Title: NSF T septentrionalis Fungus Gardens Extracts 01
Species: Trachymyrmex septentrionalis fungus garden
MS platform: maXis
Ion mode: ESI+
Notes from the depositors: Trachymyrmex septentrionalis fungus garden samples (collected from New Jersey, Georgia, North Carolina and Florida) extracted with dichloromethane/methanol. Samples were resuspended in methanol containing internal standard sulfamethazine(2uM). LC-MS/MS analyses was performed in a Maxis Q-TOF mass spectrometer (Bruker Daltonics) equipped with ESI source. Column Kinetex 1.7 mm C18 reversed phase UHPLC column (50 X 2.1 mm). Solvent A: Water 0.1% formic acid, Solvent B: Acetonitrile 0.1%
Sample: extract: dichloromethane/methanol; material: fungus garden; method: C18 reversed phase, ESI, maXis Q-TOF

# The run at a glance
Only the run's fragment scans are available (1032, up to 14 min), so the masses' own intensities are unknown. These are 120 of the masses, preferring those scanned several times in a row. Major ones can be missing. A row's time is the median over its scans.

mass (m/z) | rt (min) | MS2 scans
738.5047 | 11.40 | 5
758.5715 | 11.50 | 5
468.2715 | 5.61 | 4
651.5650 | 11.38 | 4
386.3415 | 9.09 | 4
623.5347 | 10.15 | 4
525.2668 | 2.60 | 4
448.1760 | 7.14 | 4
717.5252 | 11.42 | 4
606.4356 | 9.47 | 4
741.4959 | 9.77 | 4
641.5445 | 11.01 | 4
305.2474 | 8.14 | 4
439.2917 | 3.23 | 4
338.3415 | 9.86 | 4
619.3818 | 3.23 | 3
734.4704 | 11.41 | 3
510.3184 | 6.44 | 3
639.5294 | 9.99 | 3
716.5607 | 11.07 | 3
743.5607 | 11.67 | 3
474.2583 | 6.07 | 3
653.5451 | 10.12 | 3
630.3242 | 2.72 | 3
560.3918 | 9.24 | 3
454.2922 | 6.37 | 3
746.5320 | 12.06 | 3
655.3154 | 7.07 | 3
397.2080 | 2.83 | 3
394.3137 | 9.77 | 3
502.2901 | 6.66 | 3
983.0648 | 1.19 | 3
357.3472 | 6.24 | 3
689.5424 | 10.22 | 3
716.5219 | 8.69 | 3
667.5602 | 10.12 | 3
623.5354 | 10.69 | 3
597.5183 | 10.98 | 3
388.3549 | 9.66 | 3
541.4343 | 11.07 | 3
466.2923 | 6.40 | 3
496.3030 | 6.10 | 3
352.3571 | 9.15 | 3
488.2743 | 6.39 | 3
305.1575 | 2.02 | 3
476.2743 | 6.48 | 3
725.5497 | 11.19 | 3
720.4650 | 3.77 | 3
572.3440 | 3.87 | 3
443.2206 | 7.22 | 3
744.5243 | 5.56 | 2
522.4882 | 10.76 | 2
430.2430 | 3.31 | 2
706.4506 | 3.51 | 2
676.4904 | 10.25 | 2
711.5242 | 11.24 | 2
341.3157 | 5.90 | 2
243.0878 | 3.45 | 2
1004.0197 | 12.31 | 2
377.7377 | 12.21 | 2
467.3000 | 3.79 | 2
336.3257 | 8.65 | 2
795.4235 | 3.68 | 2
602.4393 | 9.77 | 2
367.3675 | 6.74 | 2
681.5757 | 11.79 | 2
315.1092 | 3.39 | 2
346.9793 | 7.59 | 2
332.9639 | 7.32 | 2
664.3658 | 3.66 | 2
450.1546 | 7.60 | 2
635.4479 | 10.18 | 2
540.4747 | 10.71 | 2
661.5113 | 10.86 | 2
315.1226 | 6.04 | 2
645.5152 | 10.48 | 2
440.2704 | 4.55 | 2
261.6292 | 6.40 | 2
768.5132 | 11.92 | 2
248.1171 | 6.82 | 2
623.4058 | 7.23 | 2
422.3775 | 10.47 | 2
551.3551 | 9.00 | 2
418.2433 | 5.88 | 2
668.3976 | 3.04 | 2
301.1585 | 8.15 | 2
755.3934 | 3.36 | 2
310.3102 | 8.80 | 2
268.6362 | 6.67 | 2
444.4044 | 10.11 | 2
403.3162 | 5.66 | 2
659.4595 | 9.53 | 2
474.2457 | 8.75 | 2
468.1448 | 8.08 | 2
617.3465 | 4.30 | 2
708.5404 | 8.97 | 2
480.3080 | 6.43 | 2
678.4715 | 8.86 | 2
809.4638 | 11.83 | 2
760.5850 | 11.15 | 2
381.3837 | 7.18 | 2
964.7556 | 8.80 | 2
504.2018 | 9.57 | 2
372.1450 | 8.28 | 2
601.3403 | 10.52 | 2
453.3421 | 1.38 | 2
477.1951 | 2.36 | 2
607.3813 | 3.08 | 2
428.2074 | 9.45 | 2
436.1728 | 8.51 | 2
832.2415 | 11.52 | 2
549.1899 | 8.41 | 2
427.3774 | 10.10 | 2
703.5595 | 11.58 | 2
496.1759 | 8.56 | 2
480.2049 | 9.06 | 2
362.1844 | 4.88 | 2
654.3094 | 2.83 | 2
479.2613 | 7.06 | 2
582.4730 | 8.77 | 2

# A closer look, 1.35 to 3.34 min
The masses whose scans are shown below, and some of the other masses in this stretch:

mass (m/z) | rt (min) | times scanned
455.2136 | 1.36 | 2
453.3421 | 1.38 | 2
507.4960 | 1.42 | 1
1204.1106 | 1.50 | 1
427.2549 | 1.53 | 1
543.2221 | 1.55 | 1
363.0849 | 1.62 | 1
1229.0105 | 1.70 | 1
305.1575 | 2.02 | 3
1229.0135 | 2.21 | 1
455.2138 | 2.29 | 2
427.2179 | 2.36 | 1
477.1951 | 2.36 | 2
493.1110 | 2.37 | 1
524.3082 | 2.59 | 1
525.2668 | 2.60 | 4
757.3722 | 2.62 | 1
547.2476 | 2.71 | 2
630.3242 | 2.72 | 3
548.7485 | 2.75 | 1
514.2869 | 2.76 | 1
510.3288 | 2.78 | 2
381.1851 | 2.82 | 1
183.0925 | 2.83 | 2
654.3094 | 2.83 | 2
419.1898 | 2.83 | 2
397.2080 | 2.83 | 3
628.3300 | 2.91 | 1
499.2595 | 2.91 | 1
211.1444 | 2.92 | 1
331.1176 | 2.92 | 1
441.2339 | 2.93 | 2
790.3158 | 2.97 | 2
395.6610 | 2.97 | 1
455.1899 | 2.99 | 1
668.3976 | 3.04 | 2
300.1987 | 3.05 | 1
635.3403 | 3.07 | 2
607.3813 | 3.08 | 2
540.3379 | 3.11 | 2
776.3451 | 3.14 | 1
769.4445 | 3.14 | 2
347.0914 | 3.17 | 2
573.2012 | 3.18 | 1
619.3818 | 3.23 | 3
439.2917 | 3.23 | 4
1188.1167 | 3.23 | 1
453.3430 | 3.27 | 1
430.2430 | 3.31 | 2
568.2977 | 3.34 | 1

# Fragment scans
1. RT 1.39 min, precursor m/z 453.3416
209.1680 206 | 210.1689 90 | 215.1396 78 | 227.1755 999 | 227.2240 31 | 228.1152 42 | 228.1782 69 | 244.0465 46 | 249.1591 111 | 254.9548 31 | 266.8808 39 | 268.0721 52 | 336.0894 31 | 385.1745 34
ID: Ion formula probably C24H45N4O4+. This scan alone may not settle the call. (p = 0.60).
Annotated peaks: 215.1396 C10H19N2O3+ | 227.1755 C12H23N2O2+ | 249.1591 C14H21N2O2+

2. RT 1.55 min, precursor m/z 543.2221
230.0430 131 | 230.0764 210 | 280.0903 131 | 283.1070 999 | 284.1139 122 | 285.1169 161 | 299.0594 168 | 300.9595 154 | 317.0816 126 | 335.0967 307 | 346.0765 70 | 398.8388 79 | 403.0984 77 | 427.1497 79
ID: The ion is C28H32N4NaO6+. This scan alone may not settle the call. (p = 0.95).
Annotated peaks: 230.0430 C10H9NNaO4+ | 230.0764 C8H12N3O5+ | 280.0903 C10H15N3NaO5+ | 283.1070 C16H15N2O3+ | 284.1139 C13H18NO6+ | 285.1169 C9H18N4NaO5+ | 317.0816 C20H13O4+

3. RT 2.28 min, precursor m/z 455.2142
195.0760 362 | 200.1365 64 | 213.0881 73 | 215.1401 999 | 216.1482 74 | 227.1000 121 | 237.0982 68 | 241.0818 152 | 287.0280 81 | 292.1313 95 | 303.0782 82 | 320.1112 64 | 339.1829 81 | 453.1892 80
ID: Ion formula probably C20H31N4O8+. This scan alone may not settle the call.

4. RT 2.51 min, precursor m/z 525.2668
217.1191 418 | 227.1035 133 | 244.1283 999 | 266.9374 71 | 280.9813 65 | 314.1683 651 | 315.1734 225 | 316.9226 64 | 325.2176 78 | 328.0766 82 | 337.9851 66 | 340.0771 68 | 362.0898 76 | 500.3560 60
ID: Likely formula C23H36N6O8 ([M+H]+, ion C23H37N6O8+). (p = 0.79). Class: Polypeptides. This scan alone may not settle the call.
Annotated peaks: 244.1283 C10H18N3O4+ | 325.2176 C11H29N6O5+ | 328.0766 C12H14N3O8+ (loss of C11H23N3) | 340.0771 C13H14N3O8+ (loss of C10H23N3)

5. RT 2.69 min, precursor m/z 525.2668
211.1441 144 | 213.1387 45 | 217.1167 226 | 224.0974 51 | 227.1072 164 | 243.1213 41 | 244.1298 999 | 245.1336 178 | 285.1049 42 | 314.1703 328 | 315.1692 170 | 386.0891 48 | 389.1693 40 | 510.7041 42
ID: Likely formula C23H36N6O8 ([M+H]+, ion C23H37N6O8+). (p = 0.84). Class: Polypeptides. This scan alone may not settle the call.
Annotated peaks: 211.1441 C11H19N2O2+ | 213.1387 C14H17N2+ | 227.1072 C15H15O2+ | 244.1298 C10H18N3O4+ | 285.1049 C7H17N4O8+ | 314.1703 C14H24N3O5+ | 315.1692 C18H23N2O3+ | 389.1693 C20H25N2O6+ (loss of C3H12N4O2)

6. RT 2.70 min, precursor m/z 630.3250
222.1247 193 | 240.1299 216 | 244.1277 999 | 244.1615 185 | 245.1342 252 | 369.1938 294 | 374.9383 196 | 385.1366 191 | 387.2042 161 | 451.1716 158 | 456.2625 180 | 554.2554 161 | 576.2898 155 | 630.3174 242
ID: Likely formula C30H43N7O8 ([M+H]+, ion C30H44N7O8+). (p = 0.88). Class: Polypeptides. This scan alone may not settle the call.
Structure candidates for C30H43N7O8 [M+H]+, most likely first: NCCCCC(NC(=O)C1CCC(=O)N1)C(=O)NC(Cc1ccccc1)C(=O)N1CCCC1C(=O)NC(CCC(N)=O)C(=O)O (in silico): 0.19 | other: 0.81
Annotated peaks: 222.1247 C13H18O3+• | 240.1299 C6H18N5O5+ | 244.1277 C8H16N6O3+• | 369.1938 C22H27NO4+• | 385.1366 C15H21N4O8+ | 630.3174 C30H44N7O8+ (precursor)

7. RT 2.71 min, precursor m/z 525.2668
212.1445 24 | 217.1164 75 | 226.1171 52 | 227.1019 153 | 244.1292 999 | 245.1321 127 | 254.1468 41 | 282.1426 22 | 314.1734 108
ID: Likely formula C23H36N6O8 ([M+H]+, ion C23H37N6O8+). (p = 0.82).
Structure candidates for C23H36N6O8 [M+H]+, most likely first: CC(C)CC(NC(=O)CNC(=O)C1CCC(=O)N1)C(=O)N1CCCC1C(=O)NC(CCC(N)=O)C(=O)O (in silico): 0.06 | CCC(C)C(NC(=O)CNC(=O)C1CCC(=O)N1)C(=O)N1CCCC1C(=O)NC(CCC(N)=O)C(=O)O (in silico): 0.04 | other: 0.90
Annotated peaks: 227.1019 C10H15N2O4+ | 244.1292 C10H18N3O4+

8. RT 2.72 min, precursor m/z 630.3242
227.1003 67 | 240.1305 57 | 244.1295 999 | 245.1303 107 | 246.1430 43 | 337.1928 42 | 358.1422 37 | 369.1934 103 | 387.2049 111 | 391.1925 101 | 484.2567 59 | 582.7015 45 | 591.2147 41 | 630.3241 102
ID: Likely formula C30H43N7O8 ([M+H]+, ion C30H44N7O8+). (p = 0.90). Class: Polypeptides. This scan alone may not settle the call.
Structure candidates for C30H43N7O8 [M+H]+, most likely first: NCCCCC(NC(=O)C1CCC(=O)N1)C(=O)NC(Cc1ccccc1)C(=O)N1CCCC1C(=O)NC(CCC(N)=O)C(=O)O (in silico): 0.19 | other: 0.81
Annotated peaks: 240.1305 C6H18N5O5+ | 391.1925 C14H27N6O7+ | 630.3241 C30H44N7O8+ (precursor)

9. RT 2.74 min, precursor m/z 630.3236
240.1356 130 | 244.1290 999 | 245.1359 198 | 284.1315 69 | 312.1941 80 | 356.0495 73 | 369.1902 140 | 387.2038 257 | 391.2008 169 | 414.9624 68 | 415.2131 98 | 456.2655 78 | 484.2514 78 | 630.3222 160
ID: Ion formula probably C30H44N7O8+. (p = 0.61).
Annotated peaks: 244.1290 C10H18N3O4+ | 245.1359 C8H17N6O3+ | 391.2008 C24H27N2O3+ | 484.2514 C20H34N7O7+ (loss of C10H10O) | 630.3222 C30H44N7O8+ (precursor)

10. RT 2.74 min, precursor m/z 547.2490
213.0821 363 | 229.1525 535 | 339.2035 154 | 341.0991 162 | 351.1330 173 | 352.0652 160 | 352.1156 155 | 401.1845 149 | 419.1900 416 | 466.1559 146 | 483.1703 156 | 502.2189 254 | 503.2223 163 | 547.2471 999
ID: Likely formula C23H36N6O8 ([M+Na]+, ion C23H36N6NaO8+). Another ion of the same compound would help confirm this. (p = 0.79).
Annotated peaks: 213.0821 C4H13N4O6+ | 229.1525 C9H22N2NaO3+ | 351.1330 C20H19N2O4+ | 352.0652 C13H12N4O8+• | 352.1156 C18H19NNaO5+ (loss of C5H17N5O3) | 547.2471 C23H36N6NaO8+ (precursor)

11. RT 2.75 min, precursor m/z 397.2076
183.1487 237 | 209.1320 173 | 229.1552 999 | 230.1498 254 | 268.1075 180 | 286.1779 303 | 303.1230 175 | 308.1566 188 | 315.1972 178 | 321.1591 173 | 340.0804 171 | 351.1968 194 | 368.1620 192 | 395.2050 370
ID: Ion formula probably C18H29N4O6+. (p = 0.81).
Annotated peaks: 183.1487 C10H19N2O+ | 209.1320 C16H17+ | 229.1552 C11H21N2O3+ (loss of C7H8N2O3) | 230.1498 C10H20N3O3+ (loss of C8H9NO3) | 268.1075 C15H14N3O2+

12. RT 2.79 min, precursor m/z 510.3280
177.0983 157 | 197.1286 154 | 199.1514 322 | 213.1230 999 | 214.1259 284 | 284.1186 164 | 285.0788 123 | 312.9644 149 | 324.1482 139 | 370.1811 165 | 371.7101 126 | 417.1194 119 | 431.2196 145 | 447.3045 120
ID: Ion formula probably C25H44N5O6+. Much of the strong signal is not assigned to this ion.

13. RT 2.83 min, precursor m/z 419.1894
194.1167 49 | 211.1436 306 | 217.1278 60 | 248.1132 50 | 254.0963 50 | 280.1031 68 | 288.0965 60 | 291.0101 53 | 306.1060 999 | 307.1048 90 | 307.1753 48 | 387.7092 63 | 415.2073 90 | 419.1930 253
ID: Ion formula probably C18H28N4NaO6+. Another ion of the same compound would help confirm this. (p = 0.70).
Annotated peaks: 194.1167 C11H16NO2+ | 211.1436 C11H19N2O2+ | 217.1278 C6H18N4NaO3+ | 248.1132 C10H18NO6+ (loss of C8H10N3Na) | 306.1060 C12H17N3NaO5+ (loss of C6H11NO) | 307.1753 C15H23N4O3+ (loss of C3H5NaO3) | 419.1930 C18H28N4NaO6+ (precursor)

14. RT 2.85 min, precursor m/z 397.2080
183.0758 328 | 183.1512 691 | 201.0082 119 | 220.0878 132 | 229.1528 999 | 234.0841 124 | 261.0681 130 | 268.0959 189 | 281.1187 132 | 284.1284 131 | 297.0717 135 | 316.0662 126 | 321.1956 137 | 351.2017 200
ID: Ion formula probably C18H29N4O6+.

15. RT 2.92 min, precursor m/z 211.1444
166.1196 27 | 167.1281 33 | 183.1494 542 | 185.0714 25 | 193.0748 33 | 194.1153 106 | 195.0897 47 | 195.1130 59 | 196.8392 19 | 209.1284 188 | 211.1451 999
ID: Likely formula C11H18N2O2 ([M+H]+, ion C11H19N2O2+). (p = 0.91).
Structure candidates for C11H18N2O2 [M+H]+, most likely first: Cyclo(proline-leucine), CC(C)CC1NC(=O)C2CCCN2C1=O: 0.34 | other: 0.66
Annotated peaks: 183.1494 C10H19N2O+ (loss of CO) | 195.1130 C10H15N2O2+ (loss of CH4) | 211.1451 C11H19N2O2+ (precursor)

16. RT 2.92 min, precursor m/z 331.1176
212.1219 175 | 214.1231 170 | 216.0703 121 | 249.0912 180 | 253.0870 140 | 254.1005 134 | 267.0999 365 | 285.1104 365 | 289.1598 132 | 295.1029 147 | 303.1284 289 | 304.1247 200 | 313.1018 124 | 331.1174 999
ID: The ion is C18H19O6+.

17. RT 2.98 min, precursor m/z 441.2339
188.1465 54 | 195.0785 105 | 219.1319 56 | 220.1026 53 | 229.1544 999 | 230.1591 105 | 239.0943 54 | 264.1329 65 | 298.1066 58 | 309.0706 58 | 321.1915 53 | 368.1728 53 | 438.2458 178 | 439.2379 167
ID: Ion formula probably C20H33N4O7+. (p = 0.63).
Annotated peaks: 195.0785 C12H9N3+• | 229.1544 C11H21N2O3+ | 264.1329 C13H18N3O3+ (loss of C7H15NO4) | 298.1066 C17H16NO4+

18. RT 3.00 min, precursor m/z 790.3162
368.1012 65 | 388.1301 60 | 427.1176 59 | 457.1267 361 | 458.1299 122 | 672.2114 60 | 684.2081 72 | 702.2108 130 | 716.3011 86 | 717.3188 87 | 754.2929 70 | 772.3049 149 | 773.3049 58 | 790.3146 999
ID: Losses from the precursor: H2O to 772.3049, 2 H2O to 754.2929. No confident formula. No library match.

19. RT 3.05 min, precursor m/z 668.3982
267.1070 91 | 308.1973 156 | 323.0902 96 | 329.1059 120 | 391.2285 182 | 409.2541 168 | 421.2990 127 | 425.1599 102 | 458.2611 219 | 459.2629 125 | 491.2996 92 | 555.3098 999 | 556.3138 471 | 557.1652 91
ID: Ion formula probably C31H54N7O9+. This scan alone may not settle the call. (p = 0.76).
Structure candidates for C31H53N7O9 [M+H]+, most likely first: CCC(C)C(N)C(=O)N1CCCC1C(=O)N1CCCC1C(=O)NC(CC(C)C)C(=O)NC(C(=O)NC(CCC(N)=O)C(=O)O)C(C)O: 0.15 | other: 0.85
Annotated peaks: 267.1070 C10H19O8+ | 308.1973 C16H26N3O3+ | 323.0902 C19H15O5+ | 391.2285 C15H31N6O6+ | 458.2611 C20H36N5O7+

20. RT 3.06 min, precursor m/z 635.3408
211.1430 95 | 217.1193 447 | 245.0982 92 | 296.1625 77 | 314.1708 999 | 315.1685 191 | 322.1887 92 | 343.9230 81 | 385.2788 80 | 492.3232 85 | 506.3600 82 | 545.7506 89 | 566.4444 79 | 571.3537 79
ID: Likely formula C30H46N6O9 ([M+H]+, ion C30H47N6O9+). This scan alone may not settle the call. (p = 0.81).
Structure candidates for C30H46N6O9 [M+H]+, most likely first: CC(C)CC(NC(=O)C1CCCN1C(=O)C1CCC(=O)N1)C(=O)N1CCCC1C(=O)N1CCCC1C(=O)NC(C(=O)O)C(C)O (in silico): 0.11 | other: 0.89
Annotated peaks: 211.1430 C11H19N2O2+ | 217.1193 C10H13N6+ | 314.1708 C14H24N3O5+ | 385.2788 C19H37N4O4+

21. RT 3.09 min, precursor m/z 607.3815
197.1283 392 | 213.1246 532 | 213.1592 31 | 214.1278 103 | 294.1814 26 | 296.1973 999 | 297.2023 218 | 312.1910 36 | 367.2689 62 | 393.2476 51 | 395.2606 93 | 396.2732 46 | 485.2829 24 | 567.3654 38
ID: [M+H]+ of C30H50N6O7; a weak lead is CC(C)C(NC(=O)C1CCCN1)C(=O)NC(C(=O)NC(C(=O)N1CCCC1C(=O)N1CCCC1C(=O)O)C(C)C)C(C)C or something close to it. (p = 0.62).
Annotated peaks: 197.1283 C10H17N2O2+ | 296.1973 C15H26N3O3+ | 393.2476 C20H33N4O4+ | 395.2606 C15H35N6O6+ | 396.2732 C22H38NO5+

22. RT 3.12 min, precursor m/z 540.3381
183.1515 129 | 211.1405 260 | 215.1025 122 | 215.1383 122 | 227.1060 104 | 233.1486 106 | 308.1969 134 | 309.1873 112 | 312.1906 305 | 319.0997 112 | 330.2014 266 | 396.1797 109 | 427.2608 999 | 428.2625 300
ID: Ion formula probably C26H46N5O7+. (p = 0.83).
Structure candidates for C26H45N5O7 [M+H]+, most likely first: CCC(C)C(N)C(=O)N1CCCC1C(=O)N1CCCC1C(=O)NC(CC(C)C)C(=O)NC(C(=O)O)C(C)O: 0.15 | other: 0.85
Annotated peaks: 211.1405 C6H19N4O4+ | 215.1025 C9H15N2O4+ | 215.1383 C10H19N2O3+ | 227.1060 C15H15O2+ | 233.1486 C10H21N2O4+ | 308.1969 C16H26N3O3+ | 312.1906 C15H26N3O4+ | 330.2014 C15H28N3O5+ | 427.2608 C25H35N2O4+

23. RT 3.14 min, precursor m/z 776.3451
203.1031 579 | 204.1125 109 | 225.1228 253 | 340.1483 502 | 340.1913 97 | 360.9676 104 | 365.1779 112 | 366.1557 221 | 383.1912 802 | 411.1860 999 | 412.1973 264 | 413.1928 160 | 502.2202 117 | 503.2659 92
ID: Ion formula probably C35H50N7O13+. This spectrum alone may not be enough to confirm it. (p = 0.61).
Annotated peaks: 204.1125 C11H14N3O+ | 225.1228 C11H17N2O3+ | 340.1913 C21H26NO3+ | 365.1779 C12H25N6O7+

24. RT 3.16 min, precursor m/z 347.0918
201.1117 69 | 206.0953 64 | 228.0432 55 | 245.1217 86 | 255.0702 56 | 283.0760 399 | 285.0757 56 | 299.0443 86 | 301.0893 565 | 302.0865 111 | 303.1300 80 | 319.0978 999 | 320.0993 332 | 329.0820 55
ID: Ion formula probably C21H15O5+.

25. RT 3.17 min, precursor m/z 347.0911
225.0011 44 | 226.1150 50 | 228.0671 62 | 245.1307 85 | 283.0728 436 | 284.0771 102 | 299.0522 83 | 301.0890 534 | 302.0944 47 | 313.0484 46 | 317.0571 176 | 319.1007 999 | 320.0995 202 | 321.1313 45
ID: Ion formula probably C21H15O5+. This scan alone may not settle the call.

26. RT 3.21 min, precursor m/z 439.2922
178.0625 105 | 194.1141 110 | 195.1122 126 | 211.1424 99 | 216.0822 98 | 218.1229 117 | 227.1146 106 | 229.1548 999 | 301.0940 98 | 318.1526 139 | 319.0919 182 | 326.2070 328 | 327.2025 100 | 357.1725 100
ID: Likely formula C22H38N4O5 ([M+H]+, ion C22H39N4O5+). This scan alone may not settle the call. (p = 0.75).
Annotated peaks: 178.0625 C10H10O3+• | 194.1141 C6H16N3O4+ | 195.1122 C10H15N2O2+ | 229.1548 C11H21N2O3+ | 326.2070 C16H28N3O4+ (loss of C6H11NO) | 327.2025 C15H27N4O4+ (loss of C7H12O)

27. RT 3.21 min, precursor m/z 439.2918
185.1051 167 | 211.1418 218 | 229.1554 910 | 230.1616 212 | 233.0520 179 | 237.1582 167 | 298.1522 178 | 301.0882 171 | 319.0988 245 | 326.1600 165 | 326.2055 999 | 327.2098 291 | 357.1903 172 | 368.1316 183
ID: Ion formula probably C22H39N4O5+. This scan alone may not settle the call.

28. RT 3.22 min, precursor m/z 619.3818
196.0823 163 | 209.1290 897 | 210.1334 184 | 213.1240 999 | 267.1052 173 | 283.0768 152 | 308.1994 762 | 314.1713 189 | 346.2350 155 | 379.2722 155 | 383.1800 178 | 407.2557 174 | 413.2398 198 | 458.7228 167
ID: Likely formula C31H50N6O7 ([M+H]+, ion C31H51N6O7+). This scan alone may not settle the call. (p = 0.78).
Annotated peaks: 209.1290 C11H17N2O2+ | 213.1240 C10H17N2O3+ | 267.1052 C6H15N6O6+ | 314.1713 C14H24N3O5+ | 383.1800 C18H27N2O7+ | 413.2398 C19H33N4O6+

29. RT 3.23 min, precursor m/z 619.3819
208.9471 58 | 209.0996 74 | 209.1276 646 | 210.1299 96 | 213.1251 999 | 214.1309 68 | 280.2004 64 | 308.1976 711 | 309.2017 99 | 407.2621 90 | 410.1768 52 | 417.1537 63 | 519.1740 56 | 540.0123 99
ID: Likely formula C31H50N6O7 ([M+H]+, ion C31H51N6O7+). (p = 0.80).
Annotated peaks: 209.1276 C11H17N2O2+ | 213.1251 C13H15N3+• | 308.1976 C16H26N3O3+

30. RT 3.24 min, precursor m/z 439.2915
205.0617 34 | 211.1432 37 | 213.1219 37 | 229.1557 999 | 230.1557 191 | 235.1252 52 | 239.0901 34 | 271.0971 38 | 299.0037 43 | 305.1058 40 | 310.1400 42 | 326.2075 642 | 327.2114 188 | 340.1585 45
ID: Ion formula probably C22H39N4O5+. This scan alone may not settle the call.

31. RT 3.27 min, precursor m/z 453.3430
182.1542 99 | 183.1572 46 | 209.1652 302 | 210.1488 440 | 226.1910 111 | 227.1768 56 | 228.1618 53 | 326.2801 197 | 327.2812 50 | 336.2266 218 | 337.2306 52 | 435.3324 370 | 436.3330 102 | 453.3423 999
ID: The ion is C24H45N4O4+. (p = 1.00).
Annotated peaks: 182.1542 C11H20NO+ | 209.1652 C12H21N2O+ | 210.1488 C12H20NO2+ | 226.1910 C12H24N3O+ | 228.1618 C15H20N2+• | 326.2801 C18H36N3O2+ (loss of C6H9NO2) | 336.2266 C18H30N3O3+ (loss of C6H15NO) | 435.3324 C24H43N4O3+ (loss of H2O) | 453.3423 C24H45N4O4+ (precursor)

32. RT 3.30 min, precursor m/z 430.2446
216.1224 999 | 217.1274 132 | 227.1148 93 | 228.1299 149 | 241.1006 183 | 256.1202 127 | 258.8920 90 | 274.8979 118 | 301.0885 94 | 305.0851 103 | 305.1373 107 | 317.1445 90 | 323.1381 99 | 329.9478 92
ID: Ion formula probably C22H32N5O4+. (p = 0.60).
Annotated peaks: 216.1224 C10H18NO4+ | 241.1006 C19H13+ | 305.1373 C15H19N3O4+• | 323.1381 C19H19N2O3+

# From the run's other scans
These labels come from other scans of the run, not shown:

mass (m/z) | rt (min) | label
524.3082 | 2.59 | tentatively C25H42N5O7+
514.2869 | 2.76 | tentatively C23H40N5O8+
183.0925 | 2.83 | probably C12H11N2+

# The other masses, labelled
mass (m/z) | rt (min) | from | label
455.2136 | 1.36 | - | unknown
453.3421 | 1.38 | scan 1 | tentatively C24H45N4O4+
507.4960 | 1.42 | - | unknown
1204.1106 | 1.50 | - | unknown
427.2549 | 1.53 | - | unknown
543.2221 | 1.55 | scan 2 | probably C28H32N4NaO6+
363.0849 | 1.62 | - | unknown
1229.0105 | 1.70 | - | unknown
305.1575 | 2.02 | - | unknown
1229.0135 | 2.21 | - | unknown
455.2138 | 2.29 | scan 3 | tentatively C20H31N4O8+
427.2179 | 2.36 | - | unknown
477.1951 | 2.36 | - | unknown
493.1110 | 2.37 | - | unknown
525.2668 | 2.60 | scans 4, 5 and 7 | probably C23H36N6O8 [M+H]+
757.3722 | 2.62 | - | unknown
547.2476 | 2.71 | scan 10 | probably C23H36N6O8 [M+Na]+
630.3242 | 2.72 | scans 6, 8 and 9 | probably C30H43N7O8 [M+H]+
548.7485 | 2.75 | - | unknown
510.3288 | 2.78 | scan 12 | tentatively C25H44N5O6+ (the spectrum may be mixed)
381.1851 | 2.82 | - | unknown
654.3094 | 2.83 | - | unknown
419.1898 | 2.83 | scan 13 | tentatively C18H28N4NaO6+
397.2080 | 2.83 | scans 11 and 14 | tentatively C18H29N4O6+
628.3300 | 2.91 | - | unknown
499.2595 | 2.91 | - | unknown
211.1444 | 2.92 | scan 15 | probably C11H18N2O2 [M+H]+
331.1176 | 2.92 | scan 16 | probably C18H19O6+
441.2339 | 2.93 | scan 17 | tentatively C20H33N4O7+
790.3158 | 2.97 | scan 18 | unknown
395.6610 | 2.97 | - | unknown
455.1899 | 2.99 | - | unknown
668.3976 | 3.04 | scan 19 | tentatively C31H54N7O9+
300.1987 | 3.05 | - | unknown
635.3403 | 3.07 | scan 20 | probably C30H46N6O9 [M+H]+
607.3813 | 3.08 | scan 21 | tentatively CC(C)C(NC(=O)C1CCCN1)C(=O)NC(C(=O)NC(C(=O)N1CCCC1C(=O)N1CCCC1C(=O)O)C(C)C)C(C)C or an isomer, C30H50N6O7 [M+H]+
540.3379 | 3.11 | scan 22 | tentatively C26H46N5O7+
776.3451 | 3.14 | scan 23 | tentatively C35H50N7O13+
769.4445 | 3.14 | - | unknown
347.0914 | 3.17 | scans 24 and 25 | tentatively C21H15O5+
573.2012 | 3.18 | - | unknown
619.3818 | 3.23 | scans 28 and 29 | probably C31H50N6O7 [M+H]+
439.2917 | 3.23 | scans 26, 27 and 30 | probably C22H38N4O5 [M+H]+
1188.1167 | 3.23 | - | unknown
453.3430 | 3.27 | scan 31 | C24H45N4O4+
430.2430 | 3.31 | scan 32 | tentatively C22H32N5O4+
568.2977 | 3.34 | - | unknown